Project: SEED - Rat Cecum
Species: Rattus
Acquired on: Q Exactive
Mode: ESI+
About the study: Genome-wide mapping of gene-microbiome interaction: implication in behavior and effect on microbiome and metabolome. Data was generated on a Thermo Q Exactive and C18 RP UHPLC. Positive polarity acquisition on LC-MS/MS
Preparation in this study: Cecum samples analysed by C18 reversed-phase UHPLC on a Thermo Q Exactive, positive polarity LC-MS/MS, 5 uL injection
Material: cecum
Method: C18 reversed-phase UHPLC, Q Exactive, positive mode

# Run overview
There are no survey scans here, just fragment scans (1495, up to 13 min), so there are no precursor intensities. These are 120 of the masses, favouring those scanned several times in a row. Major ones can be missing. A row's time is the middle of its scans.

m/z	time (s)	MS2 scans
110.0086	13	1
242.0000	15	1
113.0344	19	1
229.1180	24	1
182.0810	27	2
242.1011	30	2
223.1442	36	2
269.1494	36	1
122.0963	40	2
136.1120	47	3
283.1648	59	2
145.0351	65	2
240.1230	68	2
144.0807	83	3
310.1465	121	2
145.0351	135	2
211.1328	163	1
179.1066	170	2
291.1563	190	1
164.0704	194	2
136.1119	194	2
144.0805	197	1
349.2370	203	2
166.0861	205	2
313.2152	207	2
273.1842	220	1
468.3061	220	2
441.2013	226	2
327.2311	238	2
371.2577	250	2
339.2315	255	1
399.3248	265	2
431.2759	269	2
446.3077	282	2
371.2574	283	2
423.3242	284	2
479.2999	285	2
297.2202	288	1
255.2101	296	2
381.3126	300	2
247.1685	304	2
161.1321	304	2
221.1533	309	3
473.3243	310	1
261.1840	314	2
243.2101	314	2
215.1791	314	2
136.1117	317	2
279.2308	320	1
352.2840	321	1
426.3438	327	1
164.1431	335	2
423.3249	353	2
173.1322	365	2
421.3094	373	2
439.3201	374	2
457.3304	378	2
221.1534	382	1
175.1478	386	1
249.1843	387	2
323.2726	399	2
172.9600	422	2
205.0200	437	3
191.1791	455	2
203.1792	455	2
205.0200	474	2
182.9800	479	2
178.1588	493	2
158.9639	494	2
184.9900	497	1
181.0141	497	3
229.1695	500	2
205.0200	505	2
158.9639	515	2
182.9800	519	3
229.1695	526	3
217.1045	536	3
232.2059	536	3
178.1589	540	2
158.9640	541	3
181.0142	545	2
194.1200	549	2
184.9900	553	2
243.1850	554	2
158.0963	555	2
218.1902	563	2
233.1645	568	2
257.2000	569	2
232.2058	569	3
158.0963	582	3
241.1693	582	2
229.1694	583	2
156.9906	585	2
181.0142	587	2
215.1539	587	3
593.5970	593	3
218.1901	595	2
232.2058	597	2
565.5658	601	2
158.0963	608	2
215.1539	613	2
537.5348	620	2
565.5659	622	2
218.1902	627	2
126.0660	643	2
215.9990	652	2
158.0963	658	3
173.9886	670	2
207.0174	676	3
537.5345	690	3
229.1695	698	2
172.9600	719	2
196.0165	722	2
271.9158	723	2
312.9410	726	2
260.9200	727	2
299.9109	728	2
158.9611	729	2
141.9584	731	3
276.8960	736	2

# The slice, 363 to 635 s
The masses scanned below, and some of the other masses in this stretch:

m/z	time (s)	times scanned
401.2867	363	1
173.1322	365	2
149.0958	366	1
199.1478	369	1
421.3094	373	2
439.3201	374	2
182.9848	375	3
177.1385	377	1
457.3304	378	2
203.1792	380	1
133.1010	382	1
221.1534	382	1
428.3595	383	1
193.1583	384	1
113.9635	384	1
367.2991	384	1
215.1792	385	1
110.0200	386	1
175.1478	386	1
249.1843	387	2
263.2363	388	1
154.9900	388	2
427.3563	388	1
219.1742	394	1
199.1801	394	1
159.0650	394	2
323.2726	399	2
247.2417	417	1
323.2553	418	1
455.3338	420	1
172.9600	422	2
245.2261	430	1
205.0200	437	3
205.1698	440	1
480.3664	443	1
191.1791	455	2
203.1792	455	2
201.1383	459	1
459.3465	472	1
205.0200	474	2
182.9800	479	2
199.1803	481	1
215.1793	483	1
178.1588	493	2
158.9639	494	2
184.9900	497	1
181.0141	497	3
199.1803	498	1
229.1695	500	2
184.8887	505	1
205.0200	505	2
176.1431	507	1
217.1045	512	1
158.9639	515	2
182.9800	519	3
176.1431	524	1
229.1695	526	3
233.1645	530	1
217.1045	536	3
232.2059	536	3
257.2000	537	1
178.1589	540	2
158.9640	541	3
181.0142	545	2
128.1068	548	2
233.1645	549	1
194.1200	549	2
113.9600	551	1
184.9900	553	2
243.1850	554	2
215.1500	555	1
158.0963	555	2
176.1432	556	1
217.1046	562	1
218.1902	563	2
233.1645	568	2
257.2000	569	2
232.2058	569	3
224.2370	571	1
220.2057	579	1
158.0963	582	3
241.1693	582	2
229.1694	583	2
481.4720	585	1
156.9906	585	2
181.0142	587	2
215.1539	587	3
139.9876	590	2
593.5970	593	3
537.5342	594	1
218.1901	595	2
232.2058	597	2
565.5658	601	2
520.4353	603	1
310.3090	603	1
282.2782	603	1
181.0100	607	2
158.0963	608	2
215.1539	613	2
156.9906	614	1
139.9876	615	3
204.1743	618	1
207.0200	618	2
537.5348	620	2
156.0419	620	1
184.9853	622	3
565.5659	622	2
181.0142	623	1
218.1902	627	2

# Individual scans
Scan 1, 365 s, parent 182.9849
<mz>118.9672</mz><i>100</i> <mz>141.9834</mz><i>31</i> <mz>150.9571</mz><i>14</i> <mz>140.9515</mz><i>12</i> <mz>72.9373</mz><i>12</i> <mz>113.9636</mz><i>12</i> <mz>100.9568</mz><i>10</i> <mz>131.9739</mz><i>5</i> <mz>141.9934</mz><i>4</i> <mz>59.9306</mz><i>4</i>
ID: Likely inorganic or metal-containing ion.

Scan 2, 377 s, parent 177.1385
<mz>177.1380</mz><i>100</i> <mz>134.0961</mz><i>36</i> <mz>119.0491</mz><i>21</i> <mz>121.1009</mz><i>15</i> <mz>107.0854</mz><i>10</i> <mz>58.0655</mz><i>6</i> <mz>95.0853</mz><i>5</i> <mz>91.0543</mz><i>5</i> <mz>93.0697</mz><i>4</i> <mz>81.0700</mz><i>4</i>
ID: C11H17N2+; most likely C11H16N2 as [M+H]+. No structure assigned.
Peak formulas, by exact mass: 58.0655: C3H8N+; 81.0700: C6H9+ loss of C5H8N2; 91.0543: C7H7+ loss of C4H10N2; 93.0697: C7H9+ loss of C4H8N2; 95.0853: C7H11+ loss of C4H6N2; 107.0854: C8H11+ loss of C3H6N2; 121.1009: C9H13+ loss of C2H4N2; 134.0961: C9H12N+ loss of C2H5N; 177.1380: precursor
Possible structures for C11H16N2 [M+H]+ (probability): 1-(3-Methylphenyl)piperazine, Cc1cccc(N2CCNCC2)c1 (0.10); 1-(4-methylphenyl)piperazine, Cc1ccc(N2CCNCC2)cc1 (0.06); Ortho-Methylphenylpiperazine, Cc1ccccc1N1CCNCC1 (0.04); other (0.80)

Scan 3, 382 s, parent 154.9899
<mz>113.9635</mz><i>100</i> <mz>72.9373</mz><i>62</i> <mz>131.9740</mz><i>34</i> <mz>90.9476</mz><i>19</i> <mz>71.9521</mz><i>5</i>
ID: Likely inorganic or metal-containing ion.

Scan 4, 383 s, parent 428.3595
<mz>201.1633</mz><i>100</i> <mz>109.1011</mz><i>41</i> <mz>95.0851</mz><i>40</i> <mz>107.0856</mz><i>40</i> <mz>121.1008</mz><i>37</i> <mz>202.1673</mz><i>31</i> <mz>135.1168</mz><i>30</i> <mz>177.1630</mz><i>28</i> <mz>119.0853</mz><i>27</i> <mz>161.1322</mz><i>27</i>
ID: Best ion formula, uncertain: C29H47O2+. What was isolated is the M+1 isotope of that ion.

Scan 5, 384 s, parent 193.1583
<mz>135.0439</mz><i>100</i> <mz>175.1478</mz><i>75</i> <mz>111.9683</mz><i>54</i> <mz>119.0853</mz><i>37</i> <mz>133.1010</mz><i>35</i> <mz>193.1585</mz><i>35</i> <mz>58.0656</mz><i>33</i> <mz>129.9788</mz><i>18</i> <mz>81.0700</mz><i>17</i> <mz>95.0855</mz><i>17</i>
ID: C13H21O+; most likely C13H20O as [M+H]+. No structure assigned.
Peak formulas, by exact mass: 81.0700: C6H9+; 95.0855: C7H11+ loss of C6H10O; 119.0853: C9H11+ loss of C4H10O; 133.1010: C10H13+ loss of C3H8O; 175.1478: C13H19+ loss of H2O; 193.1585: precursor

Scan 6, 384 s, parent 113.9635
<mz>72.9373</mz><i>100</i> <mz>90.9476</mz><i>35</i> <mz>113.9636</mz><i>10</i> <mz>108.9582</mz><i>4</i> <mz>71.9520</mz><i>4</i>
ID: Likely iron adduct ion: FeC2H4NO+.

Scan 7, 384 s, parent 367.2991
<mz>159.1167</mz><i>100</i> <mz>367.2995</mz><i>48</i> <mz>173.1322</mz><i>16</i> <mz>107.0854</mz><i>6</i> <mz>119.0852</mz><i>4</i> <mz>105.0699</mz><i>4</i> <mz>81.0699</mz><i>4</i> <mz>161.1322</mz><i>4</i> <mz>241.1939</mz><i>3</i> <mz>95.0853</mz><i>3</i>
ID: Best ion formula, uncertain: C26H39O+.
Peak formulas, by exact mass: 105.0699: C8H9+; 107.0854: C8H11+; 119.0852: C9H11+; 159.1167: C12H15+; 173.1322: C13H17+; 367.2995: precursor
Possible structures for C26H38O [M+H]+ (probability): Cc1ccc(C2CCC3C4CCC5CC(O)CCC5(C)C4CCC23C)cc1 (0.19); Cc1cccc(C2CCC3C4CCC5CC(O)CCC5(C)C4CCC23C)c1 (0.07); other (0.74)

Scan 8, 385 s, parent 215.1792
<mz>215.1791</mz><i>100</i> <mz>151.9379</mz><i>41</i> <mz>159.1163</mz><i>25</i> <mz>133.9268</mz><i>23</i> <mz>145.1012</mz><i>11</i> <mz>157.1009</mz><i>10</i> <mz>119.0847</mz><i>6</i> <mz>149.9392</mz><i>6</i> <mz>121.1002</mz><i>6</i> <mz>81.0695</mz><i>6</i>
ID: Ion formula C16H23+; adduct and structure open. A better scan would help confirm this.

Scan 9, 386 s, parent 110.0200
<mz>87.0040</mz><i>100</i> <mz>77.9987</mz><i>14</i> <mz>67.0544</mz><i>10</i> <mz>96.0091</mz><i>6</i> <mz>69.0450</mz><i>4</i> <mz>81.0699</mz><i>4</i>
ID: Likely inorganic or metal-containing ion. A better scan would help confirm this.

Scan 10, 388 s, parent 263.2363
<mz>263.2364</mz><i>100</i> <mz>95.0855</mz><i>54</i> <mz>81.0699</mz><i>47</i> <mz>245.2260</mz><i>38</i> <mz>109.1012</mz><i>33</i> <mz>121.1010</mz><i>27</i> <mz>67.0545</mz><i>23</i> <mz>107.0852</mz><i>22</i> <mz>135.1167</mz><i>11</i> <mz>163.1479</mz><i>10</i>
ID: Ion formula C18H31O+; adduct and structure open. Likely class: Fatty Acyls.
Peak formulas, by exact mass: 67.0545: C5H7+; 81.0699: C6H9+; 95.0855: C7H11+; 107.0852: C8H11+; 109.1012: C8H13+; 121.1010: C9H13+; 135.1167: C10H15+; 163.1479: C12H19+; 245.2260: C18H29+ loss of H2O; 263.2364: precursor

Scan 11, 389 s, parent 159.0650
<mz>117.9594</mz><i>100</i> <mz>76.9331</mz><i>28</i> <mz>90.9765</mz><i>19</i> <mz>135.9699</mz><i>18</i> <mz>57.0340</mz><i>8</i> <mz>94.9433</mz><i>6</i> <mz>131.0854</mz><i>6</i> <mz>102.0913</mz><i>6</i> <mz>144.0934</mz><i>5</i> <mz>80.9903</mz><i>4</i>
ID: Likely inorganic or metal-containing ion. A better scan would help confirm this.

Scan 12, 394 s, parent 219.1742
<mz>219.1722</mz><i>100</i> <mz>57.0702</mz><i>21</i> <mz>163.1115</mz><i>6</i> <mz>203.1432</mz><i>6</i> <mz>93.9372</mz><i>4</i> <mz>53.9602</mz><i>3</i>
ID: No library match. Tentative formulas, best first: C15H23O+, score 0.77. Assuming C15H23O+: fragments: 203.1432 C14H19O+, 163.1115 C11H15O+, 57.0702 C4H9+. Neutral losses: C4H8 to 163.1115.

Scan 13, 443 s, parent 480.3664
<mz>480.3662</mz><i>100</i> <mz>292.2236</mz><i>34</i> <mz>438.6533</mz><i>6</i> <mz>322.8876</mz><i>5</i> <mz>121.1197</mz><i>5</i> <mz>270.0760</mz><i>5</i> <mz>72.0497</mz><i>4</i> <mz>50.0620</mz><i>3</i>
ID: Ion formula C26H51NNaO5+; adduct and structure open. A better scan would help confirm this.
Peak formulas, by exact mass: 292.2236: C16H31NNaO2+; 480.3662: precursor

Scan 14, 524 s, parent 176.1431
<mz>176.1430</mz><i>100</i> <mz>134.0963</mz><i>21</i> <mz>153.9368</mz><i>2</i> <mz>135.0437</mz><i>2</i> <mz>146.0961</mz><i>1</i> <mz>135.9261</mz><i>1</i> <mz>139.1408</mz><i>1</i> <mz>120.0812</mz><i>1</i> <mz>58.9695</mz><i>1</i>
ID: Ion formula C12H18N+; adduct and structure open.
Peak formulas, by exact mass: 120.0812: C8H10N+ loss of C4H8; 134.0963: C9H12N+ loss of C3H6; 146.0961: C10H12N+ loss of C2H6; 176.1430: precursor

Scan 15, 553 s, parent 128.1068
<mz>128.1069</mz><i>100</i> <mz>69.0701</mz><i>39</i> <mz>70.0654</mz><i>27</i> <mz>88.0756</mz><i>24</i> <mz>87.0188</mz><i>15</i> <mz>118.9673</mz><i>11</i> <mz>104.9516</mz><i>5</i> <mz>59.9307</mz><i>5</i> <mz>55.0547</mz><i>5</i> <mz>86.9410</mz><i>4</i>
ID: Ion formula C7H14NO+; adduct and structure open.
Peak formulas, by exact mass: 55.0547: C4H7+ loss of C3H7NO; 69.0701: C5H9+ loss of C2H5NO; 70.0654: C4H8N+ loss of C3H6O; 88.0756: C4H10NO+ loss of C3H4; 128.1069: precursor
Possible structures for C7H13NO [M+H]+ (probability): 1-acetylpiperidine, CC(=O)N1CCCCC1 (0.13); other (0.87)

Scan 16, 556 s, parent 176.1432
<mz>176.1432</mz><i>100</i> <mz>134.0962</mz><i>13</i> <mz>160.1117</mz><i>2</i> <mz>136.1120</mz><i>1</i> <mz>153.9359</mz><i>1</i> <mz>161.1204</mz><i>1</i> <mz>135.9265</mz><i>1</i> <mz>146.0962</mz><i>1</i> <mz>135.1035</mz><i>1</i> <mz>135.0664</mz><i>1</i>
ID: Ion formula C12H18N+; adduct and structure open.
Peak formulas, by exact mass: 134.0962: C9H12N+ loss of C3H6; 136.1120: C9H14N+ loss of C3H4; 146.0962: C10H12N+ loss of C2H6; 160.1117: C11H14N+ loss of CH4; 176.1432: precursor

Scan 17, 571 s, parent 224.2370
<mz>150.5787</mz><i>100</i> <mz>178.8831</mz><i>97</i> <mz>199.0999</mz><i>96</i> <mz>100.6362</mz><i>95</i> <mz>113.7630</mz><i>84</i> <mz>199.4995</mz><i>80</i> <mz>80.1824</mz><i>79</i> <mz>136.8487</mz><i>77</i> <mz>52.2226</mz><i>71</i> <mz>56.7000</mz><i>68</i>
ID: Best ion formula, uncertain: C15H30N+. Much of the strong signal is not assigned to this ion.

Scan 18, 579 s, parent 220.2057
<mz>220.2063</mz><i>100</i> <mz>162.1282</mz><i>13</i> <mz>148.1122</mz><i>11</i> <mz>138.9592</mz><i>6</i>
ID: Ion formula C15H26N+; adduct and structure open.
Peak formulas, by exact mass: 148.1122: C10H14N+ loss of C5H12; 162.1282: C11H16N+ loss of C4H10; 220.2063: precursor

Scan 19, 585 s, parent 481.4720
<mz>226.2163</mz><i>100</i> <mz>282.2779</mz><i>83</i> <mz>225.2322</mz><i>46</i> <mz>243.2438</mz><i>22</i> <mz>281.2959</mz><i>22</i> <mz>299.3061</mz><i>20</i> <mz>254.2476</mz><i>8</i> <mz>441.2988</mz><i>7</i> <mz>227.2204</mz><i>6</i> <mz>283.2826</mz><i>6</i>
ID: C30H61N2O2+; most likely C30H60N2O2 as [M+H]+. No structure assigned.
Peak formulas, by exact mass: 225.2322: C14H29N2+; 226.2163: C14H28NO+; 243.2438: C14H31N2O+; 254.2476: C16H32NO+; 281.2959: C18H37N2+; 282.2779: C18H36NO+; 299.3061: C18H39N2O+
Possible structures for C30H60N2O2 [M+H]+ (probability): CCCCCCCCCCCCCCCC(=O)NCCNC(=O)CCCCCCCCCCC (in silico) (0.18); other (0.82)

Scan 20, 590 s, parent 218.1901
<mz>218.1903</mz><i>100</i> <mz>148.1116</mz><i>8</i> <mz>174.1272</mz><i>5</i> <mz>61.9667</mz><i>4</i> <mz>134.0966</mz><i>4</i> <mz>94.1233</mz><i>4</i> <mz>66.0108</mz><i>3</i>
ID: Ion formula C15H24N+; adduct and structure open.
Peak formulas, by exact mass: 134.0966: C9H12N+ loss of C6H12; 148.1116: C10H14N+ loss of C5H10; 174.1272: C12H16N+ loss of C3H8; 218.1903: precursor
Possible structures for C15H23N [M+H]+ (probability): 3,5,5,8,8-pentamethyl-6,7-dihydronaphthalen-2-amine, Cc1cc2c(cc1N)C(C)(C)CCC2(C)C (0.22); Myrmicarin 217, CCCc1c(CC)c2n3c1CCC3CCC2 (0.14); 1-ethyl-2,2,4,7-tetramethyl-3,4-dihydroquinoline, CCN1c2cc(C)ccc2C(C)CC1(C)C (0.10); other (0.54)

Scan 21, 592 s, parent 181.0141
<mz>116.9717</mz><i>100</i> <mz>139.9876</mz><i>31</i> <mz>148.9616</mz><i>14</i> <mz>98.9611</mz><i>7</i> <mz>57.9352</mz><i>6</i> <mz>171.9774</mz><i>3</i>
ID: Likely inorganic or metal-containing ion.

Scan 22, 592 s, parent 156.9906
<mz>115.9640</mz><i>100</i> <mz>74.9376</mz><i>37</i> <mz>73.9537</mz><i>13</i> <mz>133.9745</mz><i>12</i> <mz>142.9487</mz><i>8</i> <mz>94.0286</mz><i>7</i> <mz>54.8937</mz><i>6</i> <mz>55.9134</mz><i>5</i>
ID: Likely inorganic or metal-containing ion.

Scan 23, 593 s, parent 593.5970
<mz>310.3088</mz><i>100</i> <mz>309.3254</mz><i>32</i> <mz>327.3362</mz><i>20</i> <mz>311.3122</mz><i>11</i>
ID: [M+H]+ of C38H76N2O2; probably CCCCCCCCCCCCCCCCCC(=O)NCCNC(=O)CCCCCCCCCCCCCCCCC or a near isomer. Likely class: Fatty Acyls.
Peak formulas, by exact mass: 309.3254: C20H41N2+; 310.3088: C20H40NO+; 327.3362: C20H43N2O+

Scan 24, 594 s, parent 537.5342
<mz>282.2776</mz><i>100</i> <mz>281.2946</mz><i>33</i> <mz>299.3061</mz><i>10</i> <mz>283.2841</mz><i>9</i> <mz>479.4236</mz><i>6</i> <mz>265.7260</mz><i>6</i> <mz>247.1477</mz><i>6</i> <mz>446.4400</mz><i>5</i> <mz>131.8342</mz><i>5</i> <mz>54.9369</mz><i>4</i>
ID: Tentatively N-[2-(hexadecanoylamino)ethyl]hexadecanamide, CCCCCCCCCCCCCCCC(=O)NCCNC(=O)CCCCCCCCCCCCCCC or a related isomer (C34H68N2O2, [M+H]+). Likely class: Fatty Acyls.
Peak formulas, by exact mass: 281.2946: C18H37N2+; 282.2776: C18H36NO+; 299.3061: C18H39N2O+

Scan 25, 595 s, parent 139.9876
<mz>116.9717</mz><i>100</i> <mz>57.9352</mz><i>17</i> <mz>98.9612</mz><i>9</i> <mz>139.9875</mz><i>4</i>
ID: Likely inorganic or metal-containing ion.

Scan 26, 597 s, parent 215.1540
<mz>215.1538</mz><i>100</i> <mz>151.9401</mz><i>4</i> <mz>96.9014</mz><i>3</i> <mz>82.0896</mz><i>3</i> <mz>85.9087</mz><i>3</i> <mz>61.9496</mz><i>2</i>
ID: Best ion formula, uncertain: C14H19N2+. A better scan would help confirm this.

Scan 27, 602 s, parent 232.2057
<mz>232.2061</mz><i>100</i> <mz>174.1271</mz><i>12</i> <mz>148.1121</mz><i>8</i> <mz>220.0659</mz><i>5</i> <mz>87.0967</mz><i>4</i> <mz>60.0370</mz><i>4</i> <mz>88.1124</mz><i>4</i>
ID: Ion formula C16H26N+; adduct and structure open.
Peak formulas, by exact mass: 88.1124: C5H14N+; 148.1121: C10H14N+ loss of C6H12; 174.1271: C12H16N+ loss of C4H10; 232.2061: precursor

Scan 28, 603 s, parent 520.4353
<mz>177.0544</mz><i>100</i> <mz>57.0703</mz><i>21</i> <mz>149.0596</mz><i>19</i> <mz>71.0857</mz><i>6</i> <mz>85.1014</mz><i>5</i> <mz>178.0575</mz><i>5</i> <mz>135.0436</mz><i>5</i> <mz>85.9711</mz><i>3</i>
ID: C32H58NO4+; most likely C32H54O4 as [M+NH4]+. No structure assigned.
Peak formulas, by exact mass: 57.0703: C4H9+; 71.0857: C5H11+; 85.1014: C6H13+; 135.0436: C8H7O2+; 149.0596: C9H9O2+; 177.0544: C10H9O3+

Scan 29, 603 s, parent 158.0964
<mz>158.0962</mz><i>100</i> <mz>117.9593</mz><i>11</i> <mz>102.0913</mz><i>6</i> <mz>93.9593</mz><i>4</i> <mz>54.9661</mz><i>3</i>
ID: Likely inorganic or metal-containing ion. A better scan would help confirm this.

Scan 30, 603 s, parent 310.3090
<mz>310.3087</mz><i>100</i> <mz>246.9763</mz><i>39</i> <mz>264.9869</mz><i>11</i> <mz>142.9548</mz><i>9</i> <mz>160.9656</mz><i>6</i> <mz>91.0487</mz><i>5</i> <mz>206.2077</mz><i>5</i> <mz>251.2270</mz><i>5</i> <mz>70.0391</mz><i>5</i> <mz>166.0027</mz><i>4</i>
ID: Ion formula C20H40NO+; adduct and structure open. May be an in-source fragment.

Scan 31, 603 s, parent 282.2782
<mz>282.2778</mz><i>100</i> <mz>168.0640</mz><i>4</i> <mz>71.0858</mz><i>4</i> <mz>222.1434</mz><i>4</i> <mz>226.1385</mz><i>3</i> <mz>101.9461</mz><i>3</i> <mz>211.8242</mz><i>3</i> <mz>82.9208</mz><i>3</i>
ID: Best ion formula, uncertain: C18H36NO+. May be an in-source fragment.

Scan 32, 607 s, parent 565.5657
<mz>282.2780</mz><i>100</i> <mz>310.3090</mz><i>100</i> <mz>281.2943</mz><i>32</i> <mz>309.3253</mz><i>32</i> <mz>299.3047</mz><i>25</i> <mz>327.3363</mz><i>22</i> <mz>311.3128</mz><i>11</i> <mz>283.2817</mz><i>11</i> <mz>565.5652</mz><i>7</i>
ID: [M+H]+ of C36H72N2O2; probably N-[2-(hexadecanoylamino)ethyl]octadecanamide, CCCCCCCCCCCCCCCCCC(=O)NCCNC(=O)CCCCCCCCCCCCCCC or a near isomer. Likely class: Fatty Acyls.
Peak formulas, by exact mass: 281.2943: C18H37N2+; 282.2780: C18H36NO+; 299.3047: C18H39N2O+; 309.3253: C20H41N2+; 310.3090: C20H40NO+; 327.3363: C20H43N2O+; 565.5652: precursor

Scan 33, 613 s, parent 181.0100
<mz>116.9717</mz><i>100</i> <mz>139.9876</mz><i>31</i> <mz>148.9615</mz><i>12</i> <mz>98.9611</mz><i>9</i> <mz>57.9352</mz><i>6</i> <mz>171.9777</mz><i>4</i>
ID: Likely inorganic or metal-containing ion.

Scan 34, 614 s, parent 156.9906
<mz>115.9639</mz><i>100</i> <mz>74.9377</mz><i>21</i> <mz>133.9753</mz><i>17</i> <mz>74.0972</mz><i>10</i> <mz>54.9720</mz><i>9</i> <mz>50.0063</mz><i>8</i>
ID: Likely inorganic or metal-containing ion.

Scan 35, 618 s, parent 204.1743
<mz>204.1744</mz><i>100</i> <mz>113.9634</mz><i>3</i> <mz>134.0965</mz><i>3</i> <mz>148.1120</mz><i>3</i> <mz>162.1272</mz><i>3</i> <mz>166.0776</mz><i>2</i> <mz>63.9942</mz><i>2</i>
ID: Best ion formula, uncertain: C14H22N+.
Peak formulas, by exact mass: 134.0965: C9H12N+ loss of C5H10; 148.1120: C10H14N+ loss of C4H8; 162.1272: C11H16N+ loss of C3H6; 204.1744: precursor

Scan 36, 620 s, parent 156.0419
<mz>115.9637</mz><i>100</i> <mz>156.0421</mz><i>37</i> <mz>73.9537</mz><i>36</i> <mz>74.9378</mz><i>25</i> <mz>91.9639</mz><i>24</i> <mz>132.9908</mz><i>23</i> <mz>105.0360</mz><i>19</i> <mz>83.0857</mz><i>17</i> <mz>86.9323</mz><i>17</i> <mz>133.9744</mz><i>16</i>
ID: Likely inorganic or metal-containing ion.

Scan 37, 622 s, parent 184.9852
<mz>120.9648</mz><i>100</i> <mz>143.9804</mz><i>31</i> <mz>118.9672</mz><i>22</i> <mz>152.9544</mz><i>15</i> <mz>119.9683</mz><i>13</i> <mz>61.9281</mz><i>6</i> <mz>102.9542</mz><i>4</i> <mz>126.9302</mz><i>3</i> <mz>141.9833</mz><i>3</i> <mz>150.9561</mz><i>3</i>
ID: Likely inorganic or metal-containing ion.

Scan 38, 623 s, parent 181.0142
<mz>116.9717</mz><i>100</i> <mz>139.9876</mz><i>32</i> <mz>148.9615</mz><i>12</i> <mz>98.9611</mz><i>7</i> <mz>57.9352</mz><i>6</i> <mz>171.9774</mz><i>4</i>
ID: Likely inorganic or metal-containing ion.

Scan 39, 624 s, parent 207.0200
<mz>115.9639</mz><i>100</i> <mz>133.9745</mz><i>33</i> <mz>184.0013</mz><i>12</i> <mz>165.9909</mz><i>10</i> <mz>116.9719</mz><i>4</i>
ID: Likely inorganic or metal-containing ion. A better scan would help confirm this.

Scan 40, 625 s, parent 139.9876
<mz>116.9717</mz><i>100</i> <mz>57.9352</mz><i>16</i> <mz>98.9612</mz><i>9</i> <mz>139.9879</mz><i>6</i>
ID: Likely inorganic or metal-containing ion.

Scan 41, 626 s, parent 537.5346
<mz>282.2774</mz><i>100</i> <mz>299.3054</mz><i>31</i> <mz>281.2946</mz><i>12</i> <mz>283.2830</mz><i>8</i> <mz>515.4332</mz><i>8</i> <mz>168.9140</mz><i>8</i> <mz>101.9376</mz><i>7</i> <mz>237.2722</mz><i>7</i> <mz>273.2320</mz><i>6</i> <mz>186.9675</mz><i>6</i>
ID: Ion formula C34H69N2O2+; adduct and structure open.

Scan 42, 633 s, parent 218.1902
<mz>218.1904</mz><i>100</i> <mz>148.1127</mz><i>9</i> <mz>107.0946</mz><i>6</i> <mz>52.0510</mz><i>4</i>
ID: Ion formula C15H24N+; adduct and structure open. A better scan would help confirm this.

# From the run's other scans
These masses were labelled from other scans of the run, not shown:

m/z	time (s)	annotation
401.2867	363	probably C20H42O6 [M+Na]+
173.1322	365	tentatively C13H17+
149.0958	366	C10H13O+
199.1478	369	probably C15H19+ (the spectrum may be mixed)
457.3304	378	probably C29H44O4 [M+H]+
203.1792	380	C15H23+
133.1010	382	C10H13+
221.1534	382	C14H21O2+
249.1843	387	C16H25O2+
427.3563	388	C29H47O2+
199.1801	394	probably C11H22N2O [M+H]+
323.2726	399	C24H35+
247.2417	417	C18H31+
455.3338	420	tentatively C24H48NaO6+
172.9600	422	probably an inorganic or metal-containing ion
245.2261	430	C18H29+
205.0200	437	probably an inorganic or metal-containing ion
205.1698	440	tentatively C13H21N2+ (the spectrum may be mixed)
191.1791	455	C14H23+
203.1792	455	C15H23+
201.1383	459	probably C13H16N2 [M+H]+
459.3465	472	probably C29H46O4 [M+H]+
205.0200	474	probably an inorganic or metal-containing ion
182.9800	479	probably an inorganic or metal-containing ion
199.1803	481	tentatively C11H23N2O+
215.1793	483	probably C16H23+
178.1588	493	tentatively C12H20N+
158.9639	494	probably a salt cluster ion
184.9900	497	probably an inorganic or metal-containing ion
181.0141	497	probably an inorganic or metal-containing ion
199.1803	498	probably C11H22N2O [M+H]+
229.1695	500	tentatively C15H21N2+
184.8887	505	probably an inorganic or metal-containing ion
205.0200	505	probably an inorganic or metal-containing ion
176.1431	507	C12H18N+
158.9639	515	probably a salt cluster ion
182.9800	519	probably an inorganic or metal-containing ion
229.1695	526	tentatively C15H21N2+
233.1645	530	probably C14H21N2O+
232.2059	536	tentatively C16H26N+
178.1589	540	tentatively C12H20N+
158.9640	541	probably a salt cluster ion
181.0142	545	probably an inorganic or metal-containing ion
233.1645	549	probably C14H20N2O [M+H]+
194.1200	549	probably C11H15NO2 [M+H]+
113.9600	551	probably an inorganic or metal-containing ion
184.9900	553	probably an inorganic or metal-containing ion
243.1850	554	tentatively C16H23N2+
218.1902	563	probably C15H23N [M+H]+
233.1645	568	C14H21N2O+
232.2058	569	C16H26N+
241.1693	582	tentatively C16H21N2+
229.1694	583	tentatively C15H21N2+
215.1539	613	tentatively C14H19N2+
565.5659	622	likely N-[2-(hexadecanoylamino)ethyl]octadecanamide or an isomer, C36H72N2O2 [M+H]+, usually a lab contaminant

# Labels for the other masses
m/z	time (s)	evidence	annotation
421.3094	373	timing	probably [M+H-2H2O]+ of the molecule that gives 457.3304 (C29H44O4)
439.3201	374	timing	probably [M+H-H2O]+ of the molecule that gives 457.3304 (C29H44O4)
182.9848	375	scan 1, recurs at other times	probably an inorganic or metal-containing ion (perhaps background, or a peak's tail)
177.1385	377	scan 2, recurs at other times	probably C11H16N2 [M+H]+ (perhaps background, or a peak's tail)
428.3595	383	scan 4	perhaps an isotope peak of C29H47O2+
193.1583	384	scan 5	probably C13H20O [M+H]+
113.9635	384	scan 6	probably an iron adduct ion
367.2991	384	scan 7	tentatively C26H39O+
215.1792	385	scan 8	probably C16H23+
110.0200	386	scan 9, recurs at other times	probably an inorganic or metal-containing ion (perhaps background, or a peak's tail)
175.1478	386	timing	probably [M+H-H2O]+ of the molecule that gives 193.1583 (C13H20O)
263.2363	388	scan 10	C18H31O+
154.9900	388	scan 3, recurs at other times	probably an inorganic or metal-containing ion (perhaps background, or a peak's tail)
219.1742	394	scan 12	unknown
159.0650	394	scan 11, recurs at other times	probably an inorganic or metal-containing ion (perhaps background, or a peak's tail)
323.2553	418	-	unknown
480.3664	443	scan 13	probably C26H51NNaO5+
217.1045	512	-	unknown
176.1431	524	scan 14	C12H18N+
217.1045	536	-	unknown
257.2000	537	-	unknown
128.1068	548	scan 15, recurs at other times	C7H14NO+ (perhaps background, or a peak's tail)
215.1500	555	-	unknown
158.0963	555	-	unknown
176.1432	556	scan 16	C12H18N+
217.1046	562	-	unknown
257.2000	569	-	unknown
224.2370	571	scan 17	tentatively C15H30N+ (the spectrum may be mixed)
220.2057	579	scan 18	C15H26N+
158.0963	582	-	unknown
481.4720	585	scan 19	probably C30H60N2O2 [M+H]+
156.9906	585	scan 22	probably an inorganic or metal-containing ion
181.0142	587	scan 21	probably an inorganic or metal-containing ion
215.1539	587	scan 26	tentatively C14H19N2+
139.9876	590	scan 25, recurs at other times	probably an inorganic or metal-containing ion (perhaps background, or a peak's tail)
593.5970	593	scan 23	likely CCCCCCCCCCCCCCCCCC(=O)NCCNC(=O)CCCCCCCCCCCCCCCCC or an isomer, C38H76N2O2 [M+H]+, usually a lab contaminant
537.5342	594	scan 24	tentatively N-[2-(hexadecanoylamino)ethyl]hexadecanamide or an isomer, C34H68N2O2 [M+H]+, usually a lab contaminant
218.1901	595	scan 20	C15H24N+
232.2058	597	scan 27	C16H26N+
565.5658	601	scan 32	likely N-[2-(hexadecanoylamino)ethyl]octadecanamide or an isomer, C36H72N2O2 [M+H]+, usually a lab contaminant
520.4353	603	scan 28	probably C32H54O4 [M+NH4]+
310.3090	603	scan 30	probably C20H40NO+
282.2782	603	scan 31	tentatively C18H36NO+
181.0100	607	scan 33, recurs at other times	probably an inorganic or metal-containing ion (perhaps background, or a peak's tail)
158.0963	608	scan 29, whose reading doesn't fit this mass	unknown
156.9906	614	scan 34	probably an inorganic or metal-containing ion
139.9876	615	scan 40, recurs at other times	probably an inorganic or metal-containing ion (perhaps background, or a peak's tail)
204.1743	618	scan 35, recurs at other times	tentatively C14H22N+ (perhaps background, or a peak's tail)
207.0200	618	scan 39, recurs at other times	probably an inorganic or metal-containing ion (perhaps background, or a peak's tail)
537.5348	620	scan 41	probably C34H69N2O2+
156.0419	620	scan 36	probably an inorganic or metal-containing ion
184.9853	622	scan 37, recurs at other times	probably an inorganic or metal-containing ion (perhaps background, or a peak's tail)
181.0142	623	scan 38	probably an inorganic or metal-containing ion
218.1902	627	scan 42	probably C15H24N+

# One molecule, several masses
- At 378 s, 3 masses probably come from one molecule, C29H44O4: 457.3304 [M+H]+, 439.3201 [M+H-H2O]+ and 421.3094 [M+H-2H2O]+.
- At 384 s, 2 masses probably come from one molecule, C13H20O: 193.1583 [M+H]+ and 175.1478 [M+H-H2O]+.